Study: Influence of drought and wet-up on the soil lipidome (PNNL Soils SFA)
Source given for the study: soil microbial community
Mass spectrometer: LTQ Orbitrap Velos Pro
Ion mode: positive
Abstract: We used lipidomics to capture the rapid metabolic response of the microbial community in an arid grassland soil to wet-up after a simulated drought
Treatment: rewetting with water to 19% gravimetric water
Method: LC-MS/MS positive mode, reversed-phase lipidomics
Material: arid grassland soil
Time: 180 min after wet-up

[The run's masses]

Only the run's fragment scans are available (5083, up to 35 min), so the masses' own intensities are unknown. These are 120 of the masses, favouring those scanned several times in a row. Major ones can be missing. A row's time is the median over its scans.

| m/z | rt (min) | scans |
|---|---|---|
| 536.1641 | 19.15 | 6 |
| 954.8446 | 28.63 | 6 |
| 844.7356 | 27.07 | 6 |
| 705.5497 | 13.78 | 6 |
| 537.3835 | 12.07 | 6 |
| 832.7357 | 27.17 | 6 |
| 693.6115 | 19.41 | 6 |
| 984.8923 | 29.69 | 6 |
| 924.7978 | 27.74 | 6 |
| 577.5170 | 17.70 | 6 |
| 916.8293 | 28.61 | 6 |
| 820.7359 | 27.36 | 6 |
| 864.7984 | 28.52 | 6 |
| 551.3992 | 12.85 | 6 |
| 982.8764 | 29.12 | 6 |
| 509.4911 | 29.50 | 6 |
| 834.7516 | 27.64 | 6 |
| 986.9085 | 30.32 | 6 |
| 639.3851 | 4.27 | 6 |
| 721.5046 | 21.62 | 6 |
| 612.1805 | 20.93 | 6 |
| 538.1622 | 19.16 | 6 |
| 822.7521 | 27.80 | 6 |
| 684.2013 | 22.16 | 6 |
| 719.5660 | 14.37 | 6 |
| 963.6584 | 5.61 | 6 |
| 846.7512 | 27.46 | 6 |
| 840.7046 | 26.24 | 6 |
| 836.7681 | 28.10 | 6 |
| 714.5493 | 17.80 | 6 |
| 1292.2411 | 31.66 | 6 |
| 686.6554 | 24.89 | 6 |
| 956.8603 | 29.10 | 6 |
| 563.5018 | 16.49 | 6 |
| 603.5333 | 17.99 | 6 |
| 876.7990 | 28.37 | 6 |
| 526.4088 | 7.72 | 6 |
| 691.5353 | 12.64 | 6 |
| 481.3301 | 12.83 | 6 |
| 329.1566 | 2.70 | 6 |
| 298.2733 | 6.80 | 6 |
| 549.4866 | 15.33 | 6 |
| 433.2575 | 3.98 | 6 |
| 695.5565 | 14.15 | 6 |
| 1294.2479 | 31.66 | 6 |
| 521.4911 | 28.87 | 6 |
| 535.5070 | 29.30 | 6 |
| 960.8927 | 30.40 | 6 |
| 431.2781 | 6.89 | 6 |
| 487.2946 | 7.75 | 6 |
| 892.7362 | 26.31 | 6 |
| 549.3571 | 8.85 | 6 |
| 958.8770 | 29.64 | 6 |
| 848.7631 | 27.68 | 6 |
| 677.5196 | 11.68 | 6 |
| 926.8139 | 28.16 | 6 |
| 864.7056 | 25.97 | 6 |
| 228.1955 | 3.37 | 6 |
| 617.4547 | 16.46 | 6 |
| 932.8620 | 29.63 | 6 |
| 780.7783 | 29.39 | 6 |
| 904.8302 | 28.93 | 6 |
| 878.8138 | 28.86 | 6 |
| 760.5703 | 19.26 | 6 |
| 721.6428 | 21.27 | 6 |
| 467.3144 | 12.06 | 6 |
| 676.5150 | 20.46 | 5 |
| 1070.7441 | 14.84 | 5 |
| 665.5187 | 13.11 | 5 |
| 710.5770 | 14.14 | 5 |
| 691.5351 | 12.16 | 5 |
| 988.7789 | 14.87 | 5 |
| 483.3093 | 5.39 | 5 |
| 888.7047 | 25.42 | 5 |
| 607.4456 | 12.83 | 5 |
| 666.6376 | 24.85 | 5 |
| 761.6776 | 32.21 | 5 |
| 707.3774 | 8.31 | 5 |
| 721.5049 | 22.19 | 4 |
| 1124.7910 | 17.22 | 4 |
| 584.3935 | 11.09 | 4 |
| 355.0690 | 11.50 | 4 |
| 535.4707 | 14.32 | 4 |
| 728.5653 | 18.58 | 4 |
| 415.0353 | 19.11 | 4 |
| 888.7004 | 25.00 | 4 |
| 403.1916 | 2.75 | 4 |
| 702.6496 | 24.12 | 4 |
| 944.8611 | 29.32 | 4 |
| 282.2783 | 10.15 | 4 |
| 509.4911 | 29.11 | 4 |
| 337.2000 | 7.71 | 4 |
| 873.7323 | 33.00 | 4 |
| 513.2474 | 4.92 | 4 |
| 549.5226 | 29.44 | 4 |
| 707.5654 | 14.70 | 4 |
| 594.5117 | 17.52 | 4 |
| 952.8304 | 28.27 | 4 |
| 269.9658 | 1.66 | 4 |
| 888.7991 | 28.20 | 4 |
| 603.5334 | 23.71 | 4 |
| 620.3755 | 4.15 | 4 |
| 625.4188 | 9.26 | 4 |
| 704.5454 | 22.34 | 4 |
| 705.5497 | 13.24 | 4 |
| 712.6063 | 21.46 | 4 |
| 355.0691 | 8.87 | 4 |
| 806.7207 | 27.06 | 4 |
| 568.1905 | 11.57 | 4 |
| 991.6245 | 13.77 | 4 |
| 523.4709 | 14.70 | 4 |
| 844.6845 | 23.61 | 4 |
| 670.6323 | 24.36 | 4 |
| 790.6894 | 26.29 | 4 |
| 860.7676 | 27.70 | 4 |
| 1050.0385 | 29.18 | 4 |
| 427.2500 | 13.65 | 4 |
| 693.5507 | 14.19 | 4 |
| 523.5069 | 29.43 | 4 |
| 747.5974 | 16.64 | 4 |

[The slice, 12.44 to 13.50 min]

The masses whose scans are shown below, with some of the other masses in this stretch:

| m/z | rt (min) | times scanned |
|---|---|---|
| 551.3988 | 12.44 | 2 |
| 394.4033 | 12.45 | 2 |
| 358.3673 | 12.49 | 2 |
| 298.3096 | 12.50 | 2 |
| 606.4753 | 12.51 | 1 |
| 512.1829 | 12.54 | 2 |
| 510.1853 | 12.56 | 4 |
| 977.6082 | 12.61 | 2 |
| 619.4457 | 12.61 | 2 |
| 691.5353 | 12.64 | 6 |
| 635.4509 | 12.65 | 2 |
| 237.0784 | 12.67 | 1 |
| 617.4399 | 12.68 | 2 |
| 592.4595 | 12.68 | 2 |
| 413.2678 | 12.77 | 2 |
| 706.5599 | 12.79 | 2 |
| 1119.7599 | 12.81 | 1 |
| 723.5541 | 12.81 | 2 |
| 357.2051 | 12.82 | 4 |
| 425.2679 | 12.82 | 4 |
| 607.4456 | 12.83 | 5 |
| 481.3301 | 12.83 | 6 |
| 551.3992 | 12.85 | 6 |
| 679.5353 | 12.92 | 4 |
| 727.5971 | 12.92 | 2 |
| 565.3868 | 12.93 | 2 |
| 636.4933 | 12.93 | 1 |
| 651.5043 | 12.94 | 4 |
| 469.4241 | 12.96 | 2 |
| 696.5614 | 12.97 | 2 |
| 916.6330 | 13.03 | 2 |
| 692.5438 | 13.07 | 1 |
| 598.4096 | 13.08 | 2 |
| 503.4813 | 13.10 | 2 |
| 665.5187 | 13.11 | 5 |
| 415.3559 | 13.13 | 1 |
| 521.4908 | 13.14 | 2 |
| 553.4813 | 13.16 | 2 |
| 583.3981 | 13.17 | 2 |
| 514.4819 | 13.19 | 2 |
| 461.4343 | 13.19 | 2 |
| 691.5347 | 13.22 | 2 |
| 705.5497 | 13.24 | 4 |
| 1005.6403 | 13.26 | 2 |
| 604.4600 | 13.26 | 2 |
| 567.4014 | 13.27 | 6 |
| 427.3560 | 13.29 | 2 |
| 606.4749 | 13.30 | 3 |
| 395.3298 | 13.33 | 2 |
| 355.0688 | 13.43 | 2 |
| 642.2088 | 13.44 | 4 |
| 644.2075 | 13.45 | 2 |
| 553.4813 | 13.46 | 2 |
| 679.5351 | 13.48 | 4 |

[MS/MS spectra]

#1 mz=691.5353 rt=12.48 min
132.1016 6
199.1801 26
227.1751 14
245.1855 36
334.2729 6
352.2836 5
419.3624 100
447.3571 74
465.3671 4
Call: Best ion formula, uncertain: C39H71N4O6+.
Peak assignments: 465.3671 C27H49N2O4+ | 447.3571 C27H47N2O3+ | 419.3624 C26H47N2O2+ | 352.2836 C21H38NO3+ | 334.2729 C21H36NO2+ | 245.1855 C12H25N2O3+ | 227.1751 C12H23N2O2+ | 199.1801 C11H23N2O+ | 132.1016 C6H14NO2+

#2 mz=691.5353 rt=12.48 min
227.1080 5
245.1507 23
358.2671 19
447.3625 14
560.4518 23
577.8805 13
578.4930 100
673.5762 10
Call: Reads as inorganic or metal-containing ion. This scan alone may not settle the call.

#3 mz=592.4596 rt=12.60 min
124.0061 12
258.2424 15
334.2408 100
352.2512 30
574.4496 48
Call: [M+H]+ of C32H65NO6S; a weak lead is CC(C)CCCCCCCCCCCC(O)C(CS(=O)(=O)O)NC(=O)C(O)CCCCCCCCCCC(C)C or something close to it.
Peak assignments: 574.4496 C32H64NO5S+ (loss of H2O) | 352.2512 C17H38NO4S+ | 334.2408 C17H36NO3S+ | 258.2424 C15H32NO2+ | 124.0061 C2H6NO3S+
Ranked candidates for C32H65NO6S [M+H]+: CC(C)CCCCCCCCCCCC(O)C(CS(=O)(=O)O)NC(=O)C(O)CCCCCCCCCCC(C)C, p=0.40 | CCCCCCCCCCCCCCC(O)C(CS(=O)(=O)O)NC(=O)C(O)CCCCCCCCCCCCC, p=0.10 | not listed, p=0.50

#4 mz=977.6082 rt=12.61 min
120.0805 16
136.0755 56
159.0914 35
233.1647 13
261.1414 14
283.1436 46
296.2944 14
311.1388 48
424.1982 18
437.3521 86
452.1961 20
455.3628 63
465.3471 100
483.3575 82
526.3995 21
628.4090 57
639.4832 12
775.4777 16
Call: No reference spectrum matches. No formula scored well. Low-mass fragments fit 159.0914 C10H11N2+, 136.0755 C8H10NO+, 120.0805 C8H10N+. Often a marker: 159.0914 (tryptophan immonium), 136.0755 (tyrosine immonium), 120.0805 (phenylalanine immonium); isomers are possible.

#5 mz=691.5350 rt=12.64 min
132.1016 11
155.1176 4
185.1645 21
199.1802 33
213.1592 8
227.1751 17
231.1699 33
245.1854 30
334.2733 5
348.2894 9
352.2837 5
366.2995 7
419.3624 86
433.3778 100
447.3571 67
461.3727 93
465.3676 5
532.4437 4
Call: Reads as inorganic or metal-containing ion. This scan alone may not settle the call.

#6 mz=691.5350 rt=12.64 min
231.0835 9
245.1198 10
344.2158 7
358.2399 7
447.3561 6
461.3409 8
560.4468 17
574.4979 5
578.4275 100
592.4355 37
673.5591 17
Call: Reads as inorganic or metal-containing ion. This scan alone may not settle the call.

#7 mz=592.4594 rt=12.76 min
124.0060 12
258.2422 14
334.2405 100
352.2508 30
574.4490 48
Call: [M+H]+ of C32H65NO6S; a weak lead is CC(C)CCCCCCCCCCCC(O)C(CS(=O)(=O)O)NC(=O)C(O)CCCCCCCCCCC(C)C or something close to it.
Peak assignments: 574.4490 C32H64NO5S+ (loss of H2O) | 352.2508 C17H38NO4S+ | 334.2405 C17H36NO3S+ | 258.2422 C15H32NO2+ | 124.0060 C2H6NO3S+
Ranked candidates for C32H65NO6S [M+H]+: CC(C)CCCCCCCCCCCC(O)C(CS(=O)(=O)O)NC(=O)C(O)CCCCCCCCCCC(C)C, p=0.40 | CCCCCCCCCCCCCCC(O)C(CS(=O)(=O)O)NC(=O)C(O)CCCCCCCCCCCCC, p=0.10 | not listed, p=0.50

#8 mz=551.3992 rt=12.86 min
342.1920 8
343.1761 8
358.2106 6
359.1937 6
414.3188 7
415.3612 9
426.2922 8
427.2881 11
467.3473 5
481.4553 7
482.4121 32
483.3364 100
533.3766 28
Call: Best ion formula, uncertain: C36H53O4+. What was isolated is the M+2 isotope of that ion.

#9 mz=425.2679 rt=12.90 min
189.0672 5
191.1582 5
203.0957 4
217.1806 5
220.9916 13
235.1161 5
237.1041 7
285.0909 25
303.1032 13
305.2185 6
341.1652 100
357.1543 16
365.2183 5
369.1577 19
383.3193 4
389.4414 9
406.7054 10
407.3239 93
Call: Best ion formula, uncertain: C27H37O4+. This scan alone may not settle the call. Some main peaks are unassigned, so the spectrum may be mixed.

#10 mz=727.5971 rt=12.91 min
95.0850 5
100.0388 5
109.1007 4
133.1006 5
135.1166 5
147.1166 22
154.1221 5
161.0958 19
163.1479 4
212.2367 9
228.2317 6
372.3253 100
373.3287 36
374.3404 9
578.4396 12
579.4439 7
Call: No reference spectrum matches. Formula candidates: C45H79N2O5+ 0.34. Low-mass fragments fit 147.1166 C11H15+, 135.1166 C10H15+.

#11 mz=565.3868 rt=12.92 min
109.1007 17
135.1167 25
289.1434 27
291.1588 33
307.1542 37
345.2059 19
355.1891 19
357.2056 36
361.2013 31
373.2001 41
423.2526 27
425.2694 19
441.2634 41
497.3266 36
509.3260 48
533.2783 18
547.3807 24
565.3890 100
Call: Ion C36H53O5+, likely [M+H]+ of C36H52O5; structure open.
Peak assignments: 565.3890 precursor | 509.3260 C32H45O5+ (loss of C4H8) | 497.3266 C31H45O5+ (loss of C5H8) | 441.2634 C27H37O5+ | 425.2694 C27H37O4+ | 423.2526 C27H35O4+ | 373.2001 C22H29O5+ | 361.2013 C21H29O5+ | 357.2056 C22H29O4+ | 355.1891 C22H27O4+ | 345.2059 C21H29O4+ | 307.1542 C17H23O5+ | 291.1588 C17H23O4+ | 289.1434 C17H21O4+ | 135.1167 C10H15+ | 109.1007 C8H13+

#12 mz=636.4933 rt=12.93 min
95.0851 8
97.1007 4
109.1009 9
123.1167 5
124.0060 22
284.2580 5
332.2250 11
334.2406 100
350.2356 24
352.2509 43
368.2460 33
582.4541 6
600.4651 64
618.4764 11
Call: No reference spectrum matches. No formula scored well. Low-mass fragments fit 109.1009 C8H13+, 95.0851 C7H11+.

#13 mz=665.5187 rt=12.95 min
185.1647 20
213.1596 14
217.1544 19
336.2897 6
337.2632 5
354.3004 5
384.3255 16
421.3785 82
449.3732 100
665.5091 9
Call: Best ion formula, uncertain: C37H69N4O6+.
Peak assignments: 449.3732 C27H49N2O3+ | 421.3785 C26H49N2O2+ | 384.3255 C26H42NO+ | 354.3004 C21H40NO3+ | 337.2632 C23H33N2+ | 336.2897 C21H38NO2+ | 217.1544 C10H21N2O3+ | 213.1596 C11H21N2O2+ | 185.1647 C10H21N2O+

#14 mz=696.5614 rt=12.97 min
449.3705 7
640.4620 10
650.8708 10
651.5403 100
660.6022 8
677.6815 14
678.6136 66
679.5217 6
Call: Reads as inorganic or metal-containing ion.

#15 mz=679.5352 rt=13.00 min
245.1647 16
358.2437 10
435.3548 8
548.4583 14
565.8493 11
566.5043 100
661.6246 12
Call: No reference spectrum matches. Formula candidates: C36H76N2O7P+ 0.23.

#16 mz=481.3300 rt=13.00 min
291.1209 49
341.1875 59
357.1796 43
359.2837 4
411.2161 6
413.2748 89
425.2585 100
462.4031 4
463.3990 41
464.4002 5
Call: Best ion formula, uncertain: C31H45O4+. This scan alone may not settle the call. Some main peaks are unassigned, so the spectrum may be mixed.

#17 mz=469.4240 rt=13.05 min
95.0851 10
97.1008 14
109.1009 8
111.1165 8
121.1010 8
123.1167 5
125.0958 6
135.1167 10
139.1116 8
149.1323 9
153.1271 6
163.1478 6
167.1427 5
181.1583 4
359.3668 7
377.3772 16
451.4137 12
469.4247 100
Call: A weak lead: MG 26:1, C29H56O4, [M+H]+.
Peak assignments: 469.4247 precursor | 451.4137 C29H55O3+ (loss of H2O) | 377.3772 C26H49O+ (loss of C3H8O3) | 359.3668 C26H47+ | 181.1583 C12H21O+ | 167.1427 C11H19O+ | 163.1478 C12H19+ | 153.1271 C10H17O+ | 149.1323 C11H17+ | 139.1116 C9H15O+ | 135.1167 C10H15+ | 125.0958 C8H13O+ | 123.1167 C9H15+ | 121.1010 C9H13+ | 111.1165 C8H15+ | 109.1009 C8H13+ | 97.1008 C7H13+ | 95.0851 C7H11+

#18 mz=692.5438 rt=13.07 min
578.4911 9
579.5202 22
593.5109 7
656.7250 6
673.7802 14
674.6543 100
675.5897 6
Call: Reads as inorganic or metal-containing ion.

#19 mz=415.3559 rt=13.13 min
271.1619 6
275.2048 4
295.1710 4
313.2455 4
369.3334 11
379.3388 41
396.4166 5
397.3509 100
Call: Best ion formula, uncertain: C28H47O2+.

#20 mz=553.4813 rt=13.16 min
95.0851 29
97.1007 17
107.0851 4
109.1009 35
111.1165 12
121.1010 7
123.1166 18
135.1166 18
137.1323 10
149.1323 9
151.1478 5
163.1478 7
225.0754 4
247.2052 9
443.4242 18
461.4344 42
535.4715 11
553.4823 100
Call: Best ion formula, uncertain: C34H65O5+.
Peak assignments: 553.4823 precursor | 535.4715 C34H63O4+ (loss of H2O) | 461.4344 C31H57O2+ (loss of C3H8O3) | 443.4242 C31H55O+ | 247.2052 C17H27O+ | 163.1478 C12H19+ | 151.1478 C11H19+ | 149.1323 C11H17+ | 137.1323 C10H17+ | 135.1166 C10H15+ | 123.1166 C9H15+ | 121.1010 C9H13+ | 111.1165 C8H15+ | 109.1009 C8H13+ | 107.0851 C8H11+ | 97.1007 C7H13+ | 95.0851 C7H11+

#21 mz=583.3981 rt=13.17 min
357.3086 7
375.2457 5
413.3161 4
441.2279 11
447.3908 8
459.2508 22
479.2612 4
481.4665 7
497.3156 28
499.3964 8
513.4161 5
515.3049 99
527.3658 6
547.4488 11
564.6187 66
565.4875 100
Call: Ion formula C36H55O6+; adduct and structure open. This scan alone may not settle the call. Some main peaks are unassigned, so the spectrum may be mixed.

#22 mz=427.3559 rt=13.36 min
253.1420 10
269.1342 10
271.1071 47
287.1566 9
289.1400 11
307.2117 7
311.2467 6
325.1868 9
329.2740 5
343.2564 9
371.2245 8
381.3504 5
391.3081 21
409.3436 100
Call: Ion formula C29H47O2+; adduct and structure open.
Peak assignments: 409.3436 C29H45O+ (loss of H2O) | 381.3504 C28H45+ (loss of CH2O2)

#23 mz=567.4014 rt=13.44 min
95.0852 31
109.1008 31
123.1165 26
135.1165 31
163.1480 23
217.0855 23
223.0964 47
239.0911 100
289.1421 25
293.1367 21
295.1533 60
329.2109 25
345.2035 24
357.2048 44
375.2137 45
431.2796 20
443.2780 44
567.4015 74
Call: [M+H]+ of C36H54O5; a weak lead is Furoadhyperforin B, CCC(C)C(=O)C12C(=O)C3=C(OC(C(C)(C)O)C3)C(CC=C(C)C)(CC(CC=C(C)C)C1(C)CCC=C(C)C)C2=O or something close to it. This scan alone may not settle the call.
Peak assignments: 567.4015 precursor | 443.2780 C27H39O5+ | 431.2796 C26H39O5+ | 375.2137 C22H31O5+ | 357.2048 C22H29O4+ | 345.2035 C21H29O4+ | 329.2109 C21H29O3+ | 295.1533 C16H23O5+ | 293.1367 C16H21O5+ | 289.1421 C17H21O4+ | 239.0911 C12H15O5+ | 223.0964 C12H15O4+ | 217.0855 C13H13O3+ | 163.1480 C12H19+ | 135.1165 C10H15+ | 123.1165 C9H15+ | 109.1008 C8H13+ | 95.0852 C7H11+

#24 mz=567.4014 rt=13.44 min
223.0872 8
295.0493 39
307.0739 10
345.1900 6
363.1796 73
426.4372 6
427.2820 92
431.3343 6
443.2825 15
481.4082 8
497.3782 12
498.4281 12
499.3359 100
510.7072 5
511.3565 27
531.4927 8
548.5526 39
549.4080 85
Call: Best ion formula, uncertain: C36H55O5+. Some main peaks are unassigned, so the spectrum may be mixed.

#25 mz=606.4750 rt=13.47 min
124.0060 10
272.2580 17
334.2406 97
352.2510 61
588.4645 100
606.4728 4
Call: Best ion formula, uncertain: C33H68NO6S+.
Peak assignments: 606.4728 precursor | 588.4645 C33H66NO5S+ (loss of H2O) | 352.2510 C17H38NO4S+ | 334.2406 C17H36NO3S+ | 272.2580 C16H34NO2+ | 124.0060 C2H6NO3S+

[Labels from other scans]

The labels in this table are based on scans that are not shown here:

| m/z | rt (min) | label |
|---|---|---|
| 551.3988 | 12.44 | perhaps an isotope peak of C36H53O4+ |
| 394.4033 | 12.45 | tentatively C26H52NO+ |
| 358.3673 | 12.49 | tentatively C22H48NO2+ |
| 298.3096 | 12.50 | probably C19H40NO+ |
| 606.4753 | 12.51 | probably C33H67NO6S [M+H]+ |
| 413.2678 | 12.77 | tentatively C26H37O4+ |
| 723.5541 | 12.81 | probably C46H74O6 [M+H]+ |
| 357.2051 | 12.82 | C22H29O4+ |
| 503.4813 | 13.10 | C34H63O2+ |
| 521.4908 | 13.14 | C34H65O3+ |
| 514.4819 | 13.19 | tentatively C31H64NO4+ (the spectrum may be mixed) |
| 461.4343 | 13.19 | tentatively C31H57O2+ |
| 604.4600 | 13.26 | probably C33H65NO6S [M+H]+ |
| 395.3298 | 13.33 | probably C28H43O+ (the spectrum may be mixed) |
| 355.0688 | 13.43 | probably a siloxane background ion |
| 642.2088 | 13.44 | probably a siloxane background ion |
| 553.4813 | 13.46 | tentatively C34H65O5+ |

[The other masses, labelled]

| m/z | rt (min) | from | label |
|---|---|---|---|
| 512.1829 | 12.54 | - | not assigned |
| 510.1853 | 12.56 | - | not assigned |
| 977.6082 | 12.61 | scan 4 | not assigned |
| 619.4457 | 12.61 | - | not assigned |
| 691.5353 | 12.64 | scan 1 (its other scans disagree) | tentatively C39H71N4O6+ |
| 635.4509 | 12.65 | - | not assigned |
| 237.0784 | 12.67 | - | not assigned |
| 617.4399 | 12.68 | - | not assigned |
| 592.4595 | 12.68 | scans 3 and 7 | tentatively CC(C)CCCCCCCCCCCC(O)C(CS(=O)(=O)O)NC(=O)C(O)CCCCCCCCCCC(C)C or an isomer, C32H65NO6S [M+H]+ |
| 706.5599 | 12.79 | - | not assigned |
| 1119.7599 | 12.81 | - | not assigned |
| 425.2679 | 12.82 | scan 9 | tentatively C27H37O4+ (the spectrum may be mixed) |
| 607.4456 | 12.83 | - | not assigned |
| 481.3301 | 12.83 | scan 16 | tentatively C31H45O4+ (the spectrum may be mixed) |
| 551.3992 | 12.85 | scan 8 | perhaps an isotope peak of C36H53O4+ |
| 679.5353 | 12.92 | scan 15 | not assigned |
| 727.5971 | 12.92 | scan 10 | not assigned |
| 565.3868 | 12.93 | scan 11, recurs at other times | probably C36H52O5 [M+H]+ (perhaps background, or a peak's tail) |
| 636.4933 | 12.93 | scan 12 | not assigned |
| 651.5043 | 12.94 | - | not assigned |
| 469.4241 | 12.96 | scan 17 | tentatively MG 26:1, C29H56O4 [M+H]+ |
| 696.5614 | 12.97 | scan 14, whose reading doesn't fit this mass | not assigned |
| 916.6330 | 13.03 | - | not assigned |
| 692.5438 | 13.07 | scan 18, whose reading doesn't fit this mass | not assigned |
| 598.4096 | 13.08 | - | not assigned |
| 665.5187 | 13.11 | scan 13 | tentatively C37H69N4O6+ |
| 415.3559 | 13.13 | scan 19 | tentatively C28H47O2+ |
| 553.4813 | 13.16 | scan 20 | tentatively C34H65O5+ |
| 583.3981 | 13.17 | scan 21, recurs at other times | probably C36H55O6+ (the spectrum may be mixed) (perhaps background, or a peak's tail) |
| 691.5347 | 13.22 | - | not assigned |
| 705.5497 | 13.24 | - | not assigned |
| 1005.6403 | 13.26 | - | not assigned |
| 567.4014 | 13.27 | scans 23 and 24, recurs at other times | tentatively Furoadhyperforin B or an isomer, C36H54O5 [M+H]+ (perhaps background, or a peak's tail) |
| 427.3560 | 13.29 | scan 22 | C29H47O2+ |
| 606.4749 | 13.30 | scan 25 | tentatively C33H68NO6S+ |
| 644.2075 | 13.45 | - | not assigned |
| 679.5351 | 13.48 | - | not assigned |